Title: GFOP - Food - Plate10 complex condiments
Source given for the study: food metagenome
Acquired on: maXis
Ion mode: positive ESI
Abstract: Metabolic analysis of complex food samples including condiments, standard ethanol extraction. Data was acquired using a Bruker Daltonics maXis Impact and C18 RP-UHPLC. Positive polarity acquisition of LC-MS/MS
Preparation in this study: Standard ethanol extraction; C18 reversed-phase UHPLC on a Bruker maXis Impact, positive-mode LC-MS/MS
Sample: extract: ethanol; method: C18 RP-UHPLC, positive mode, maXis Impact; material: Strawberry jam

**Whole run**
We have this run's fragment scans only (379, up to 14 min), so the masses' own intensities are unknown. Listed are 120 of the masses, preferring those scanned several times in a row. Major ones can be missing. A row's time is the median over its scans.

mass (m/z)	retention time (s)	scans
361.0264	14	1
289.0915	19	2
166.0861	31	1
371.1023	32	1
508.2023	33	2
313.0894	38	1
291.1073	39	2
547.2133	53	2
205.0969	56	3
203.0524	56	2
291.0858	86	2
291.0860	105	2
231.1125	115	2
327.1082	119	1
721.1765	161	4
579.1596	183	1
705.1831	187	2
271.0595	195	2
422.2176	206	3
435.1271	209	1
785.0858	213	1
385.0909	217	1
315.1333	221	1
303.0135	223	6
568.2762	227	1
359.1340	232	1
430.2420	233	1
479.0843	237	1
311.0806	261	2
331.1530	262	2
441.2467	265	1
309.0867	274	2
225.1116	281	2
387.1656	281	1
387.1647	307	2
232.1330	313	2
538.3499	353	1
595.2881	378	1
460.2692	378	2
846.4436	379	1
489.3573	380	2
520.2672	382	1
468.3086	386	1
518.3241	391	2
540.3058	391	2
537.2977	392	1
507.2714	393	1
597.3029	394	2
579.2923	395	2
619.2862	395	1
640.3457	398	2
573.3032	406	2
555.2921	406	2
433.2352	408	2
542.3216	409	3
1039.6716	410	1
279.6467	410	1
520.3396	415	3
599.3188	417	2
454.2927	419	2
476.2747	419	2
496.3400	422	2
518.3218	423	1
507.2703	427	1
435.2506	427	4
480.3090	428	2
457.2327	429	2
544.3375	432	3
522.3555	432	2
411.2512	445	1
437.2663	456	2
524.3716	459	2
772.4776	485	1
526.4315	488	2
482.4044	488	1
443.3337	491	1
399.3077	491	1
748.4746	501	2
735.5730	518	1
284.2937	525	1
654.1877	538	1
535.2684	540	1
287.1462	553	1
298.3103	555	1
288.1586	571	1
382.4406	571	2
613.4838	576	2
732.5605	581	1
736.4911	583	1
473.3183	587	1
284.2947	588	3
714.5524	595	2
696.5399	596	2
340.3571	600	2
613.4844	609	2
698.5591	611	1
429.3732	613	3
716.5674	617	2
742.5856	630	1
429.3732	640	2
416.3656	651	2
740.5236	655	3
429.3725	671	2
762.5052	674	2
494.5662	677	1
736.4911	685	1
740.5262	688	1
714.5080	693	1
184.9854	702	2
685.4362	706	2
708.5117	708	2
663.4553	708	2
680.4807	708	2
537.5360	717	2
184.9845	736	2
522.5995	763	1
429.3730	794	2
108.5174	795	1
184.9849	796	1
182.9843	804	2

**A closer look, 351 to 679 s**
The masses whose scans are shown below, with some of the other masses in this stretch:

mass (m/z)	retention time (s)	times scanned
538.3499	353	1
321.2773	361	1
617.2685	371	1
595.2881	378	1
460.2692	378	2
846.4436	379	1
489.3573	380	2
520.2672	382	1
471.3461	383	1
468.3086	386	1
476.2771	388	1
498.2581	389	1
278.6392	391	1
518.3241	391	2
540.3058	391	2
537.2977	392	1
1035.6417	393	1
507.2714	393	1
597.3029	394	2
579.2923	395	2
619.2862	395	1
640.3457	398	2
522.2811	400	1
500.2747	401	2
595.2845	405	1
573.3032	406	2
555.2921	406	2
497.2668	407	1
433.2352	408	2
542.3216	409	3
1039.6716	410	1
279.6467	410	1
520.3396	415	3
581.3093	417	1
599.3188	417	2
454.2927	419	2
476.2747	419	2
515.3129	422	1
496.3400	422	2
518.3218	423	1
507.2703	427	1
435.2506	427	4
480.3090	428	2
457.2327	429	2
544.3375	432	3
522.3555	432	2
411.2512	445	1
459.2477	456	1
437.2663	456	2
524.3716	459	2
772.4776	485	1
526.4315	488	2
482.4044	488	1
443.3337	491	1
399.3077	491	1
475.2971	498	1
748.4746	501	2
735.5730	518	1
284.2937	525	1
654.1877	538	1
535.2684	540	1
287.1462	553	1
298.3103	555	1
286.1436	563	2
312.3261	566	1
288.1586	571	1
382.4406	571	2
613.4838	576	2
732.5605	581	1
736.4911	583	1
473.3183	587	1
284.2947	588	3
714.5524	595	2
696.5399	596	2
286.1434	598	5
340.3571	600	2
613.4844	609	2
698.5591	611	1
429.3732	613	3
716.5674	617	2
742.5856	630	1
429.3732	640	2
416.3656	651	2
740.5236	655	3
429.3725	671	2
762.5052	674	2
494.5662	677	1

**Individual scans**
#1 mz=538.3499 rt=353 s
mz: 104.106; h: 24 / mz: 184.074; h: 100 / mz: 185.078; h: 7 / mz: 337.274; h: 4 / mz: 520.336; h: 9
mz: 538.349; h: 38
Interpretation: Likely formula C26H52NO8P ([M+H]+, ion C26H53NO8P+). Confidence 0.98.

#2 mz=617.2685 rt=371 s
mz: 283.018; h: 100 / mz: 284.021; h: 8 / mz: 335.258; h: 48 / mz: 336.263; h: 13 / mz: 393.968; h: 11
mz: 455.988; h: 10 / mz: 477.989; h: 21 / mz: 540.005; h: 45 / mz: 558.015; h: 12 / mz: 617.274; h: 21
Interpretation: Likely formula C27H47O12P ([M+Na]+, ion C27H47NaO12P+). Confidence 0.98.

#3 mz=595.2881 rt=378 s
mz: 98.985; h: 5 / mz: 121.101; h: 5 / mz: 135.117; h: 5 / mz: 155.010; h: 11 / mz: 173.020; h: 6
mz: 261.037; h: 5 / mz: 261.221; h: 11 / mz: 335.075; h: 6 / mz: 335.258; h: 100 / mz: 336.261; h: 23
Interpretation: Probably LPI 18:3, C27H47O12P, as [M+H]+. Confidence 0.78.

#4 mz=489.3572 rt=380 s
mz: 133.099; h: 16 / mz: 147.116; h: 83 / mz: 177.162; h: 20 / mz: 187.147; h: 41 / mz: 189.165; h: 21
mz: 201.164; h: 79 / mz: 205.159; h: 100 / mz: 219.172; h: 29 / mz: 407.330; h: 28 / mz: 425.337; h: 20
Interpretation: Putatively euscaphic acid (C30H48O5, [M+H]+): CC1CCC2(C(=O)O)CCC3(C)C(=CCC4C5(C)CC(O)C(O)C(C)(C)C5CCC43C)C2C1(C)O

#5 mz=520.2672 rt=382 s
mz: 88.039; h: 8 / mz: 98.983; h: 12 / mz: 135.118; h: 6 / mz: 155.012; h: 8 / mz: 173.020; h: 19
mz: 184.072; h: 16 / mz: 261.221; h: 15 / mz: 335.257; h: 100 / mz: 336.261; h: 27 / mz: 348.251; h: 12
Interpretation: Probably LPS 18:3, C24H42NO9P, as [M+H]+. Confidence 0.76.

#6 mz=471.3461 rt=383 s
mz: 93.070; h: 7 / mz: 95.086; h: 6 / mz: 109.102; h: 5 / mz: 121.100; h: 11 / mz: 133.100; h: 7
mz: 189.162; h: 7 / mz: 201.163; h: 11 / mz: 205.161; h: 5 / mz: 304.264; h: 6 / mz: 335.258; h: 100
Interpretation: The ion is C30H47O4+. Confidence 0.99.

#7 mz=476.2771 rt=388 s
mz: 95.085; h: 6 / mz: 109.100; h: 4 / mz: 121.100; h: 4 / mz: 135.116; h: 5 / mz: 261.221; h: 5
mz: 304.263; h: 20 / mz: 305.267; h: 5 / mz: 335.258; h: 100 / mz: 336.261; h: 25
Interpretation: lysophosphatidylethanolamine; LPE 18:3; C23H42NO7P; [M+H]+. The chain is known only by its carbons and double bonds.

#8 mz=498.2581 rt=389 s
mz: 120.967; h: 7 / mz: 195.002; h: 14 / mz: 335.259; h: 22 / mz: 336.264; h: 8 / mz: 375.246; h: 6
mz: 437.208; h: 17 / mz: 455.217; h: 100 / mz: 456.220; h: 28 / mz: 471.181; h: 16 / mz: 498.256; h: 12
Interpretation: Appears at about the same time as scan 7, and the two masses fit one molecule, C23H42NO7P, as [M+H]+ there and [M+Na]+ here. A weak lead: LPE 18:3, C23H42NO7P, [M+Na]+. Confidence 0.63.

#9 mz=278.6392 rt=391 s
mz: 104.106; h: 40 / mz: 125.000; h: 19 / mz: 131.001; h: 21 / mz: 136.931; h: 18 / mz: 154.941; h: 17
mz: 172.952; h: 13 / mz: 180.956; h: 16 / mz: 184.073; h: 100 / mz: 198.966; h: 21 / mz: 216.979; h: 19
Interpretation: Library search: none. No formula scored well.

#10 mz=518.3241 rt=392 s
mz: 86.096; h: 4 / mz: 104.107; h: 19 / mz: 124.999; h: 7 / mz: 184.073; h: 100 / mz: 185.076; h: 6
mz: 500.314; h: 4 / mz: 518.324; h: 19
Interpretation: lysophosphatidylcholine; LPC 18:3; C26H48NO7P; [M+H]+. The chain is known only by its carbons and double bonds.

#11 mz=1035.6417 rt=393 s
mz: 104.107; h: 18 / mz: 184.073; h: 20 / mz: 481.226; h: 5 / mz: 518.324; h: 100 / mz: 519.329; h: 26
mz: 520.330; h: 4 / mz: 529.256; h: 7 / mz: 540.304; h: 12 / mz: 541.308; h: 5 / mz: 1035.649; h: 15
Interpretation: Appears at about the same time as scan 10, and the two masses fit one molecule, C26H48NO7P, as [M+H]+ there and [2M+H]+ here. So this ion is probably C52H97N2O14P2+.

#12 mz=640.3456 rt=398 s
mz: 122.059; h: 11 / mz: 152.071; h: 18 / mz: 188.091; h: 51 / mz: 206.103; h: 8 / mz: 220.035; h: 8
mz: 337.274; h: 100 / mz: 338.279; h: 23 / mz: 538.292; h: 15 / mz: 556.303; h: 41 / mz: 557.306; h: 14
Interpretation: Likely formula C29H54NO12P ([M+H]+, ion C29H55NO12P+). Confidence 0.98. Likely class: Glycerophospholipids.
Candidates for C29H54NO12P [M+H]+, with the chance of each: CCCCCC=CCC=CCCCCCCCC(=O)OCC(O)COP(=O)(O)OCCNCC1(O)OCC(O)C(O)C1O, p=0.44; CCCCCC=CCC=CCCCCCCCC(=O)OC(CO)COP(=O)(O)OCCNCC1(O)OCC(O)C(O)C1O, p=0.27; Hexosyl LPE 18:2, CCCCCC=CCC=CCCCCCCCC(=O)OC(CO)COP(=O)(O)OCCNC1OC(CO)C(O)C(O)C1O, p=0.06; none of these, p=0.23

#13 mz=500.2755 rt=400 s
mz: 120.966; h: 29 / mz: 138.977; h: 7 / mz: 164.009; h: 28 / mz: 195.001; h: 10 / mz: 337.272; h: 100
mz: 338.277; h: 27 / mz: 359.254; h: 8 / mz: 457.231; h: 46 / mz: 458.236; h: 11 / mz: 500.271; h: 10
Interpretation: Lipid LPE 18:2 (C23H44NO7P, [M+Na]+); chains and positions are not fixed. Confidence 0.92.

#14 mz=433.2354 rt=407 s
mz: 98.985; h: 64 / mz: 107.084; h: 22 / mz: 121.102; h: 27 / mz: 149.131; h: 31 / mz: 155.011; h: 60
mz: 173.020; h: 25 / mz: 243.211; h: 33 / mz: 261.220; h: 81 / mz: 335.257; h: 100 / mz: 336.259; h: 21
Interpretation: Likely formula C21H37O7P ([M+H]+, ion C21H38O7P+). Confidence 0.88. Likely class: Glycerophospholipids.

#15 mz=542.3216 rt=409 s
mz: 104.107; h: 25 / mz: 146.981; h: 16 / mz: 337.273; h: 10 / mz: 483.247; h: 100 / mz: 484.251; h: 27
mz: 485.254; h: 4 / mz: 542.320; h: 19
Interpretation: Likely formula C26H50NO7P ([M+Na]+, ion C26H50NNaO7P+). Confidence 0.99. Likely class: Glycerophospholipids.

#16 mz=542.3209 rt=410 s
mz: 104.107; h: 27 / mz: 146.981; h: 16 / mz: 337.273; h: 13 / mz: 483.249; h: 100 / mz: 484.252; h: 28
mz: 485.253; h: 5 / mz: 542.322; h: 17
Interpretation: Likely formula C26H50NO7P ([M+Na]+, ion C26H50NNaO7P+). Confidence 0.99.

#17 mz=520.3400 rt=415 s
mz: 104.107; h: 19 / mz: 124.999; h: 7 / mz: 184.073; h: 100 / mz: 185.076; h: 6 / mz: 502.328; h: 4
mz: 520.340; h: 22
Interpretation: Lipid: LPC 18:2 (C26H50NO7P, [M+H]+).

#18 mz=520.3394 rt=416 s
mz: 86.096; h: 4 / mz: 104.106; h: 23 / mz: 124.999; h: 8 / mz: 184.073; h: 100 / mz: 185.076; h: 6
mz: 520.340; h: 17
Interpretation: [M+H]+ of LPC 18:2, C26H50NO7P (rule-based lipid annotation).

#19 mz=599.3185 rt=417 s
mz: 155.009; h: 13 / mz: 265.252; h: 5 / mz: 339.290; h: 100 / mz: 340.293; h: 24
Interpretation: Likely formula C27H51O12P ([M+H]+, ion C27H52O12P+). Confidence 0.99.

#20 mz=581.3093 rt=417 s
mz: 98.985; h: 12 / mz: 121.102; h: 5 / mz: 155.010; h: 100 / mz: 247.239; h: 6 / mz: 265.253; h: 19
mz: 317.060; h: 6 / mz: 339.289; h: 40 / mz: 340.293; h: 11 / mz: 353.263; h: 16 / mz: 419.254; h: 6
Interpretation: A weak lead: LPI 18:1, C27H51O12P, [M+H-H2O]+. Confidence 0.53.

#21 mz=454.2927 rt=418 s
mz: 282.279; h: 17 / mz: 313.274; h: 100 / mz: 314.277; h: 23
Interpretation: Level 3: LPE 16:0 | C21H44NO7P | [M+H]+. The spectrum gives chain length, not branching or attachment site.

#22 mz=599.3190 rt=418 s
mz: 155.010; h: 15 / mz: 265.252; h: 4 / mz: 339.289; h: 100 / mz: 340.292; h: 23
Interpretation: Likely formula C27H51O12P ([M+H]+, ion C27H52O12P+). Confidence 0.99. Likely class: Glycerophospholipids.

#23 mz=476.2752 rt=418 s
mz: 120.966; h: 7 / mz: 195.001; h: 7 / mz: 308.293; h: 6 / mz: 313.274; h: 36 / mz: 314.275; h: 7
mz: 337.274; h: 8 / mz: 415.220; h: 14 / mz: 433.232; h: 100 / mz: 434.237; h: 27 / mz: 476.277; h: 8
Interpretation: Elutes with scan 21, and the two masses fit one molecule, C21H44NO7P, as [M+H]+ there and [M+Na]+ here. Tentative: LPE 16:0 (C21H44NO7P, [M+Na]+).

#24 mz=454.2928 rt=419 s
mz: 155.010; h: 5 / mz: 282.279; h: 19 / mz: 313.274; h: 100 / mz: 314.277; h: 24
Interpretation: LPE 16:0, C21H44NO7P, [M+H]+; lysophosphatidylethanolamine by its class-specific fragments.

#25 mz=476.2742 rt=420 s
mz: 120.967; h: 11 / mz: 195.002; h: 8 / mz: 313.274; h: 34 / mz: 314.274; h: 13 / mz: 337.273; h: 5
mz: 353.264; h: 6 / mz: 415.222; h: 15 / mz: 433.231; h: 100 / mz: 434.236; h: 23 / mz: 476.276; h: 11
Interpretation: Elutes with scan 21, and together they fit one molecule, C21H44NO7P, as [M+H]+ there and [M+Na]+ here. [M+Na]+ of C21H44NO7P. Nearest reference: LPE 16:0; the fit is partial. Branching and the place of the chain on the backbone are not determined.

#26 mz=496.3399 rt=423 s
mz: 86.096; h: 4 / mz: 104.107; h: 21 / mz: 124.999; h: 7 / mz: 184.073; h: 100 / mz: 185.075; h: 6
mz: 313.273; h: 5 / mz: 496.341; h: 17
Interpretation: Level 3: LPC 16:0 | C24H50NO7P | [M+H]+. Branching and the place of the chain on the backbone are not determined.

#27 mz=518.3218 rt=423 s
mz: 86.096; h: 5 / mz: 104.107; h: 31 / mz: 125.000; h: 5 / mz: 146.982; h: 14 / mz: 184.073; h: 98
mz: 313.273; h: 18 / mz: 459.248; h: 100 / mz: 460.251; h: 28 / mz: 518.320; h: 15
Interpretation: Comes out with scan 26, and the two masses fit one molecule, C24H50NO7P, as [M+H]+ there and [M+Na]+ here. The ion is then C24H50NNaO7P+.

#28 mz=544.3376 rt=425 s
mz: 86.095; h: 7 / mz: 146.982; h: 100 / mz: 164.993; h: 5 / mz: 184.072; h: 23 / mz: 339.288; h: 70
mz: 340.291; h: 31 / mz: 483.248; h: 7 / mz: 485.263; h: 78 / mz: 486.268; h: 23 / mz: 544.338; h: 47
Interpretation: Likely formula C26H52NO7P ([M+Na]+, ion C26H52NNaO7P+). Confidence 0.97.

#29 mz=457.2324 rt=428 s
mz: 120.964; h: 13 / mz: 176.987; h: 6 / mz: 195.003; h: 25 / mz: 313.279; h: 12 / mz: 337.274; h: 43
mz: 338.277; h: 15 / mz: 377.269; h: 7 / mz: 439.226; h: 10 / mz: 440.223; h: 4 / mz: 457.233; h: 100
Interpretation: The ion is C21H39NaO7P+. Another ion of the same compound would help confirm this.

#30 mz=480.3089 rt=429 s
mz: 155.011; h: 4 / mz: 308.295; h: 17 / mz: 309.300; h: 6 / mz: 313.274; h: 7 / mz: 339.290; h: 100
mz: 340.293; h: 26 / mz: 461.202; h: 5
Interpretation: Level 3: LPE 18:1 | C23H46NO7P | [M+H]+. Double-bond position and branching are not determined.

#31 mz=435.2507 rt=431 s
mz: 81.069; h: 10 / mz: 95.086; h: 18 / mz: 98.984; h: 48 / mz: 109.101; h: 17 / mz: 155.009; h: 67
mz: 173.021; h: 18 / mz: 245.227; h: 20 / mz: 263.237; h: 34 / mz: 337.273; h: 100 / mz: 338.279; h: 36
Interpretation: A weak lead: LPA 18:2, C21H39O7P, [M+H]+. Confidence 0.58.

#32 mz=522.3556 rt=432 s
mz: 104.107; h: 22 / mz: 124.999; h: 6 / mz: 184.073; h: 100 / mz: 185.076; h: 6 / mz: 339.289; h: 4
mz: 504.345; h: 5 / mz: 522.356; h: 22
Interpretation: Comes out with scan 28, and together they fit one molecule, C26H52NO7P, as [M+Na]+ there and [M+H]+ here. Lipid: LPC 18:1 (C26H52NO7P, [M+H]+).

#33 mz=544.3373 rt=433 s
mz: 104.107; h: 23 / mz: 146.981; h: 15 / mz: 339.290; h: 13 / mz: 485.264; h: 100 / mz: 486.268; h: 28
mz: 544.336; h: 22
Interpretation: Comes out with scan 32, and together they fit one molecule, C26H52NO7P, as [M+H]+ there and [M+Na]+ here. The ion is then C26H52NNaO7P+.

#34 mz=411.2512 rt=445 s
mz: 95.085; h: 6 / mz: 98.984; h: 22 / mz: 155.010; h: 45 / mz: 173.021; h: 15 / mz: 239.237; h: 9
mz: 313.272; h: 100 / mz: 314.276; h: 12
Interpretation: Probably LPA 16:0, C19H39O7P, as [M+H]+. Confidence 0.78.

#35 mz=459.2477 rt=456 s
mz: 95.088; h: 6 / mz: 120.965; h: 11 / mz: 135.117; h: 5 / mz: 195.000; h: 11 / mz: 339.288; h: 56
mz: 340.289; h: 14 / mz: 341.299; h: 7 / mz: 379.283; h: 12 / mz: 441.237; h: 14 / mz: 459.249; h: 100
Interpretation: The ion is C21H41NaO7P+. Another ion of the same compound would help confirm this.

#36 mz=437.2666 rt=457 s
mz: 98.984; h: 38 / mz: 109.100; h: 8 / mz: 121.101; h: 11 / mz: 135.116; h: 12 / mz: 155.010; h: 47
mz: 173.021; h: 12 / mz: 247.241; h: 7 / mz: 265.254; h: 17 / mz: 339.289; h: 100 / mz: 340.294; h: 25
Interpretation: [M+H]+ of C21H41O7P. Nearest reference: LPA 18:1; the fit is partial.

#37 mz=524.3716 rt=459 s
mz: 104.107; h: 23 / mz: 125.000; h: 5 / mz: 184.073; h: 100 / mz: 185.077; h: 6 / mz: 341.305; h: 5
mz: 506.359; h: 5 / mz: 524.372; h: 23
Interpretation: [M+H]+ of LPC 18:0, C26H54NO7P (rule-based lipid annotation).

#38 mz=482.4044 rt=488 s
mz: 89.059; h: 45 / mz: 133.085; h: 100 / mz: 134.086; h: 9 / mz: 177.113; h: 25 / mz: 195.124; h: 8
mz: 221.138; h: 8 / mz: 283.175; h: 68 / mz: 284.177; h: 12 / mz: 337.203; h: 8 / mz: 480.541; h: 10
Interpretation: Likely formula C25H52O7 ([M+NH4]+, ion C25H56NO7+). Confidence 0.88.
Candidates for C25H52O7 [M+NH4]+, with the chance of each: CCCCCCCCCCCCCOCCOCCOCCOCCOCCOCCO, p=0.24; CCCCCCCCCCCC(C)OCCOCCOCCOCCOCCOCCO (in silico), p=0.08; none of these, p=0.68

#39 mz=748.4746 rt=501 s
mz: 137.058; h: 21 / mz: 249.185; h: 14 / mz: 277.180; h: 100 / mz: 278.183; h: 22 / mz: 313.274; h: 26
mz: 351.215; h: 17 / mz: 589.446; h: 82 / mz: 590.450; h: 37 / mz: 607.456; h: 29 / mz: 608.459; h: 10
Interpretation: Tentative composition C38H71NO11P+. Confidence 0.59.

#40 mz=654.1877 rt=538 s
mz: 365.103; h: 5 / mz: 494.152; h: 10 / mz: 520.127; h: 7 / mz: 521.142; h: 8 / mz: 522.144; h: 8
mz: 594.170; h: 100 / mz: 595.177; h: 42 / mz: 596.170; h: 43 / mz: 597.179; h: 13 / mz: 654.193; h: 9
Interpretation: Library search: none. Tentative formulas, best first: C33H33N3NaO8S+ 0.19.

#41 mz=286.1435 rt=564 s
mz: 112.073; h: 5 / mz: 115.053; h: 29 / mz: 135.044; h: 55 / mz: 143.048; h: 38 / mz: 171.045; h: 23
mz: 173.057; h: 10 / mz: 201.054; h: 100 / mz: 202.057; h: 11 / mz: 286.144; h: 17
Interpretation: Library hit: Piperine; C17H19NO3; [M+H]+; O=C(C=CC=Cc1ccc2c(c1)OCO2)N1CCCCC1.

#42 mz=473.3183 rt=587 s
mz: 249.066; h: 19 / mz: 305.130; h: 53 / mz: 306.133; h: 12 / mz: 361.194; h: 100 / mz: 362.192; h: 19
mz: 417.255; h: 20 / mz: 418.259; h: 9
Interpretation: Likely formula C29H45O3P ([M+H]+, ion C29H46O3P+).

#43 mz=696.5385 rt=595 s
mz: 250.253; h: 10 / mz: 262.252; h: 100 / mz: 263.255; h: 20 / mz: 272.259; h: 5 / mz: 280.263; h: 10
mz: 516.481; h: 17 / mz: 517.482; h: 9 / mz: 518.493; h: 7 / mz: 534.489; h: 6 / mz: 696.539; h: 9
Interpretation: Likely formula C40H73NO8 ([M+H]+, ion C40H74NO8+). Confidence 0.98. Likely class: Sphingolipids.

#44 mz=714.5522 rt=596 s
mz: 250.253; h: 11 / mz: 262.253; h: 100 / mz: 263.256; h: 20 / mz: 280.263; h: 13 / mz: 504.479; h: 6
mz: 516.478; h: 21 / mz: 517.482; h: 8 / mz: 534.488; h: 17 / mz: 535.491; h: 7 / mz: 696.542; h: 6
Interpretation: A weak lead: HexCer 34:2;O3, C40H75NO9, [M+H]+. Confidence 0.53.

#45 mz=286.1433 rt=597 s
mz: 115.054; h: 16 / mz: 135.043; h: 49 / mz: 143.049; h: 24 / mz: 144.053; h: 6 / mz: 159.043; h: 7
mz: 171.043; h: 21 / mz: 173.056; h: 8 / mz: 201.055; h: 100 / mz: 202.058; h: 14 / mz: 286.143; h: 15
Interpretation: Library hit: Piperine; C17H19NO3; [M+H]+; O=C(C=CC=Cc1ccc2c(c1)OCO2)N1CCCCC1.

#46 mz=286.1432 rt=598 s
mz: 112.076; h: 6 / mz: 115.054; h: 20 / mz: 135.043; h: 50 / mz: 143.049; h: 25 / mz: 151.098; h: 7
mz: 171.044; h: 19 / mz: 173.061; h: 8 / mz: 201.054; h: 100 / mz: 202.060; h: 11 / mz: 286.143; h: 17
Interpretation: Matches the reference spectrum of Piperine. Formula C17H19NO3, ion [M+H]+, structure N1(C(=O)C=CC=Cc2ccc3c(c2)OCO3)CCCCC1.

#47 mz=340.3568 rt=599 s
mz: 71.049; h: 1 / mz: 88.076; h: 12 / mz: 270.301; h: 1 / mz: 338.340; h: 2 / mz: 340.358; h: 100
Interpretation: Likely formula C22H45NO ([M+H]+, ion C22H46NO+). Confidence 0.98.
Candidates for C22H45NO [M+H]+, with the chance of each: N-octadecylbutanamide, CCCCCCCCCCCCCCCCCCNC(=O)CCC, p=0.35; 4-octadecylmorpholine, CCCCCCCCCCCCCCCCCCN1CCOCC1, p=0.04; Docosanamide, CCCCCCCCCCCCCCCCCCCCCC(N)=O, p=0.04; 2-methyl-N-octadecylpropanamide, CCCCCCCCCCCCCCCCCCNC(=O)C(C)C, p=0.03; none of these, p=0.54

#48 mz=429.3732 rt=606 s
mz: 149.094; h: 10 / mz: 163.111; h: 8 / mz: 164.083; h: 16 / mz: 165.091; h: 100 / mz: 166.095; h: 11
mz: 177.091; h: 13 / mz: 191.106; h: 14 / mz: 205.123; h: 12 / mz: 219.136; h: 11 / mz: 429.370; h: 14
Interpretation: The ion is C29H49O2+. Confidence 0.98.
Candidates for C29H48O2 [M+H]+, with the chance of each: Cc1c(C)c2c(c(C)c1O)CCC(C)(C=CCC(C)CCCC(C)CCCC(C)C)O2, p=0.26; none of these, p=0.74

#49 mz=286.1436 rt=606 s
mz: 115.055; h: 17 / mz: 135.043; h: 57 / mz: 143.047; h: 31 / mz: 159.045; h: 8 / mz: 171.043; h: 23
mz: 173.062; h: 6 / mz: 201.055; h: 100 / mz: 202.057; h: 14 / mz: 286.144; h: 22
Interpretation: [M+H]+, C17H19NO3, O=C(C=CC=Cc1ccc2c(c1)OCO2)N1CCCCC1, Piperine [level 2] No standard was run, so an isomer is possible.

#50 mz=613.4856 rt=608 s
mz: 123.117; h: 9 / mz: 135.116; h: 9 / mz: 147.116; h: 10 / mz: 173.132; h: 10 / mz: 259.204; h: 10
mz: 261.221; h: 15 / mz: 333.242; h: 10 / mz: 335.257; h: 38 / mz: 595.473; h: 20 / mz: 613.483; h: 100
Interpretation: Likely formula C39H64O5 ([M+H]+, ion C39H65O5+). Confidence 0.94.

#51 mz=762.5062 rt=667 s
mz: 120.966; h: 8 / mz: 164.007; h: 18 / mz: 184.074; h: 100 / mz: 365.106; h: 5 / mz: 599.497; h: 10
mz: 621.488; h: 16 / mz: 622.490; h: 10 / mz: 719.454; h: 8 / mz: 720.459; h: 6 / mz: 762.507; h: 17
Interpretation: Tentative composition C41H74NNaO8P+. Confidence 0.64.

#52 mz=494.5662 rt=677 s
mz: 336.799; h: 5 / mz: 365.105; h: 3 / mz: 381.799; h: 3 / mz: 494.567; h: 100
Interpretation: Tentative composition C34H72N+.

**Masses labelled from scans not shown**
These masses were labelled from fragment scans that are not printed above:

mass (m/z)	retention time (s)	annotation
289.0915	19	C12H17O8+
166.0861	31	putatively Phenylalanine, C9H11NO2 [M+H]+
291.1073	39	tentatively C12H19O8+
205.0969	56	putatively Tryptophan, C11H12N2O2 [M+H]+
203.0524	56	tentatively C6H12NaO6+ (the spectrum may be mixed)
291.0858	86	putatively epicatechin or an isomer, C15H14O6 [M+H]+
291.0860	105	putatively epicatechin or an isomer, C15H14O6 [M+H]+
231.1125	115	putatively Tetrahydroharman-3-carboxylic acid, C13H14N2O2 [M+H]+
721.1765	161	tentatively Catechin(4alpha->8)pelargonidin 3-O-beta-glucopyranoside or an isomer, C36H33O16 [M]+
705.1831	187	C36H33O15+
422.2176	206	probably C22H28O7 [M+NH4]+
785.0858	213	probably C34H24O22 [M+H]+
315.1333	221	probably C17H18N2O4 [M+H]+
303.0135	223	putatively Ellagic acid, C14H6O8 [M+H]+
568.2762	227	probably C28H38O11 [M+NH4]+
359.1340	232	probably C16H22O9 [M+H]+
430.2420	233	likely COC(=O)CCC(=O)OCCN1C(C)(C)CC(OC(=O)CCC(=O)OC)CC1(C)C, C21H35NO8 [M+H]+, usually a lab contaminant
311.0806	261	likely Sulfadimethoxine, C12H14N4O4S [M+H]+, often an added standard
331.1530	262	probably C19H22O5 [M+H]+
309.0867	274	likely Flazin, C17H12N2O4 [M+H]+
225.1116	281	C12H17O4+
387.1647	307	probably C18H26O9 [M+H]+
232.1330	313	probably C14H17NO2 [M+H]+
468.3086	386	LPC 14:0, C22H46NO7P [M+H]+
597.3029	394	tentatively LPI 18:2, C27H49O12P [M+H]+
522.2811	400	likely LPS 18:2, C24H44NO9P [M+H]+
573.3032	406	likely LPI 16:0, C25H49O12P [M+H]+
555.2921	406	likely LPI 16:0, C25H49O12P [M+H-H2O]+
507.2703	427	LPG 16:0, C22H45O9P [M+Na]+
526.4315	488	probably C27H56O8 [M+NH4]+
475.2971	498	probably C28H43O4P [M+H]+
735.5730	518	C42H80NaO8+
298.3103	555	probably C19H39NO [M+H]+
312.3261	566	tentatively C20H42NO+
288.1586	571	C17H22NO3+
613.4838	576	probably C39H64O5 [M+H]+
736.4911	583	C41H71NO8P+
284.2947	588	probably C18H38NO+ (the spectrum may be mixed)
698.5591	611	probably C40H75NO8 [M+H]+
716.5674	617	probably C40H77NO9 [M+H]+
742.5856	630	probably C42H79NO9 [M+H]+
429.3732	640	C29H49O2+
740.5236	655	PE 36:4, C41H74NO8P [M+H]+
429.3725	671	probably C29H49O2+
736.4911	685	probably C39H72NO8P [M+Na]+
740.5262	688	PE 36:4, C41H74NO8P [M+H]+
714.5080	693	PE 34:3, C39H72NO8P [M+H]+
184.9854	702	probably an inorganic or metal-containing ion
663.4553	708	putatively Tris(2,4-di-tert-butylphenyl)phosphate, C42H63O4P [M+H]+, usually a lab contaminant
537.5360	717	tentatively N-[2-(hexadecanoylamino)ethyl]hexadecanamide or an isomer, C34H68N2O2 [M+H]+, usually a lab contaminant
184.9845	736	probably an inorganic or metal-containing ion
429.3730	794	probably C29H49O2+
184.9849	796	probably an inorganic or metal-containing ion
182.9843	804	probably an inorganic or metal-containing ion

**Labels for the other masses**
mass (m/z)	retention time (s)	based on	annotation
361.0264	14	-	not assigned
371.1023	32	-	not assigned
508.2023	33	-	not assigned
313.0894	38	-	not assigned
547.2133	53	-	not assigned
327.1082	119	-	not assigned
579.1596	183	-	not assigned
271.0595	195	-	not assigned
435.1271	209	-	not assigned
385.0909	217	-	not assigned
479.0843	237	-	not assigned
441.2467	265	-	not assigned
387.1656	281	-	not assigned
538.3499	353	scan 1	probably C26H52NO8P [M+H]+
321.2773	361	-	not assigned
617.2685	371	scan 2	probably C27H47O12P [M+Na]+
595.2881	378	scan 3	likely LPI 18:3, C27H47O12P [M+H]+
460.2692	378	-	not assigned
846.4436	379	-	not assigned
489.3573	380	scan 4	putatively euscaphic acid, C30H48O5 [M+H]+
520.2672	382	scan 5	likely LPS 18:3, C24H42NO9P [M+H]+
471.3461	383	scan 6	C30H47O4+
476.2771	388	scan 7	LPE 18:3, C23H42NO7P [M+H]+
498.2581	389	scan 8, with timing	probably [M+Na]+ of the molecule that gives 476.2771 (LPE 18:3)
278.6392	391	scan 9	not assigned
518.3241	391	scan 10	LPC 18:3, C26H48NO7P [M+H]+
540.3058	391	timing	probably [M+Na]+ of the molecule that gives 518.3241 (LPC 18:3)
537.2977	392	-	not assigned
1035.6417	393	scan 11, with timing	probably [2M+H]+ of the molecule that gives 518.3241 (LPC 18:3)
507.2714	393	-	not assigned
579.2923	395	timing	probably [M+H-H2O]+ of the molecule that gives 597.3029 (tentatively LPI 18:2)
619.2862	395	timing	probably [M+Na]+ of the molecule that gives 597.3029 (tentatively LPI 18:2)
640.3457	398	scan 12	probably C29H54NO12P [M+H]+
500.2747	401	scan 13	LPE 18:2, C23H44NO7P [M+Na]+
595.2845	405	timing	probably [M+Na]+ of the molecule that gives 573.3032 (likely LPI 16:0)
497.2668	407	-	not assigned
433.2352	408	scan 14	probably C21H37O7P [M+H]+
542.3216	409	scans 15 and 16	probably C26H50NO7P [M+Na]+
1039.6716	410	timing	probably [2M+H]+ of the molecule that gives 520.3396 (LPC 18:2)
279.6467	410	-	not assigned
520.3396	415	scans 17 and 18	LPC 18:2, C26H50NO7P [M+H]+
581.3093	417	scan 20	tentatively LPI 18:1, C27H51O12P [M+H-H2O]+
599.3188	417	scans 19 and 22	probably C27H51O12P [M+H]+
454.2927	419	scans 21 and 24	LPE 16:0, C21H44NO7P [M+H]+
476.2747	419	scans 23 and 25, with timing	probably [M+Na]+ of the molecule that gives 454.2927 (LPE 16:0)
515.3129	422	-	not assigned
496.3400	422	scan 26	LPC 16:0, C24H50NO7P [M+H]+
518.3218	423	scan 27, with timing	probably [M+Na]+ of the molecule that gives 496.3400 (LPC 16:0)
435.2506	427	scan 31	tentatively LPA 18:2, C21H39O7P [M+H]+
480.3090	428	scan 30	LPE 18:1, C23H46NO7P [M+H]+
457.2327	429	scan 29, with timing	probably [M+Na]+ of the molecule that gives 435.2506 (tentatively LPA 18:2)
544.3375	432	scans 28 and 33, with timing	probably [M+Na]+ of the molecule that gives 522.3555 (LPC 18:1)
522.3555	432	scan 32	LPC 18:1, C26H52NO7P [M+H]+
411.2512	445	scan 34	likely LPA 16:0, C19H39O7P [M+H]+
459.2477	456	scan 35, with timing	probably [M+Na]+ of the molecule that gives 437.2663 (tentatively LPA 18:1 or an isomer)
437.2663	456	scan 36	tentatively LPA 18:1 or an isomer, C21H41O7P [M+H]+
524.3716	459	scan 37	LPC 18:0, C26H54NO7P [M+H]+
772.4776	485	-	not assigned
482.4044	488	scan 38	probably C25H52O7 [M+NH4]+
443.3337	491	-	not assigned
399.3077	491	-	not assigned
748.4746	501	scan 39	tentatively C38H71NO11P+
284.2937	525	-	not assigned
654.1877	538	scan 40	not assigned
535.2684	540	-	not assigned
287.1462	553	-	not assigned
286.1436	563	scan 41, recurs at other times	putatively Piperine, C17H19NO3 [M+H]+ (perhaps background, or a peak's tail)
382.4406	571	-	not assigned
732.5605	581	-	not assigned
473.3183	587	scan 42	probably C29H45O3P [M+H]+
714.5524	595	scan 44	tentatively HexCer 34:2;O3, C40H75NO9 [M+H]+
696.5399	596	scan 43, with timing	probably [M+H-H2O]+ of the molecule that gives 714.5524 (tentatively HexCer 34:2;O3)
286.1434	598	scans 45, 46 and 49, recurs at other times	putatively Piperine, C17H19NO3 [M+H]+ (perhaps background, or a peak's tail)
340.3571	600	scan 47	probably C22H45NO [M+H]+
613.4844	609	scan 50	probably C39H64O5 [M+H]+
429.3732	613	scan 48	C29H49O2+
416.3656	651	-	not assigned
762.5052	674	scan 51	tentatively C41H74NNaO8P+
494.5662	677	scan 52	tentatively C34H72N+
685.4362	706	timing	probably [M+Na]+ of the molecule that gives 663.4553 (putatively Tris(2,4-di-tert-butylphenyl)phosphate), usually a lab contaminant
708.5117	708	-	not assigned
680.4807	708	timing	probably [M+NH4]+ of the molecule that gives 663.4553 (putatively Tris(2,4-di-tert-butylphenyl)phosphate), usually a lab contaminant
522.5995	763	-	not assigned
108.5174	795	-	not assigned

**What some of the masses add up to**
- At 388 s, 2 masses probably come from one molecule, LPE 18:3 (C23H42NO7P): 476.2771 [M+H]+ and 498.2581 [M+Na]+.
- At 391 s, 3 masses probably come from one molecule, LPC 18:3 (C26H48NO7P): 518.3241 [M+H]+, 540.3058 [M+Na]+ and 1035.6417 [2M+H]+.
- At 394 s, 3 masses probably come from one molecule, tentatively LPI 18:2 (C27H49O12P): 597.3029 [M+H]+, 619.2862 [M+Na]+ and 579.2923 [M+H-H2O]+.
- At 406 s, 2 masses probably come from one molecule, likely LPI 16:0 (C25H49O12P): 573.3032 [M+H]+ and 595.2845 [M+Na]+.
- At 415 s, 2 masses probably come from one molecule, LPC 18:2 (C26H50NO7P): 520.3396 [M+H]+ and 1039.6716 [2M+H]+.
- At 419 s, 2 masses probably come from one molecule, LPE 16:0 (C21H44NO7P): 454.2927 [M+H]+ and 476.2747 [M+Na]+.
- At 422 s, 2 masses probably come from one molecule, LPC 16:0 (C24H50NO7P): 496.3400 [M+H]+ and 518.3218 [M+Na]+.
- At 427 s, 2 masses probably come from one molecule, tentatively LPA 18:2 (C21H39O7P): 435.2506 [M+H]+ and 457.2327 [M+Na]+.
- At 432 s, 2 masses probably come from one molecule, LPC 18:1 (C26H52NO7P): 522.3555 [M+H]+ and 544.3375 [M+Na]+.
- At 456 s, 2 masses probably come from one molecule, tentatively LPA 18:1 or an isomer (C21H41O7P): 437.2663 [M+H]+ and 459.2477 [M+Na]+.
- At 595 s, 2 masses probably come from one molecule, tentatively HexCer 34:2;O3 (C40H75NO9): 714.5524 [M+H]+ and 696.5399 [M+H-H2O]+.
- At 708 s, 3 masses probably come from one molecule, putatively Tris(2,4-di-tert-butylphenyl)phosphate (C42H63O4P), usually a lab contaminant: 663.4553 [M+H]+, 685.4362 [M+Na]+ and 680.4807 [M+NH4]+.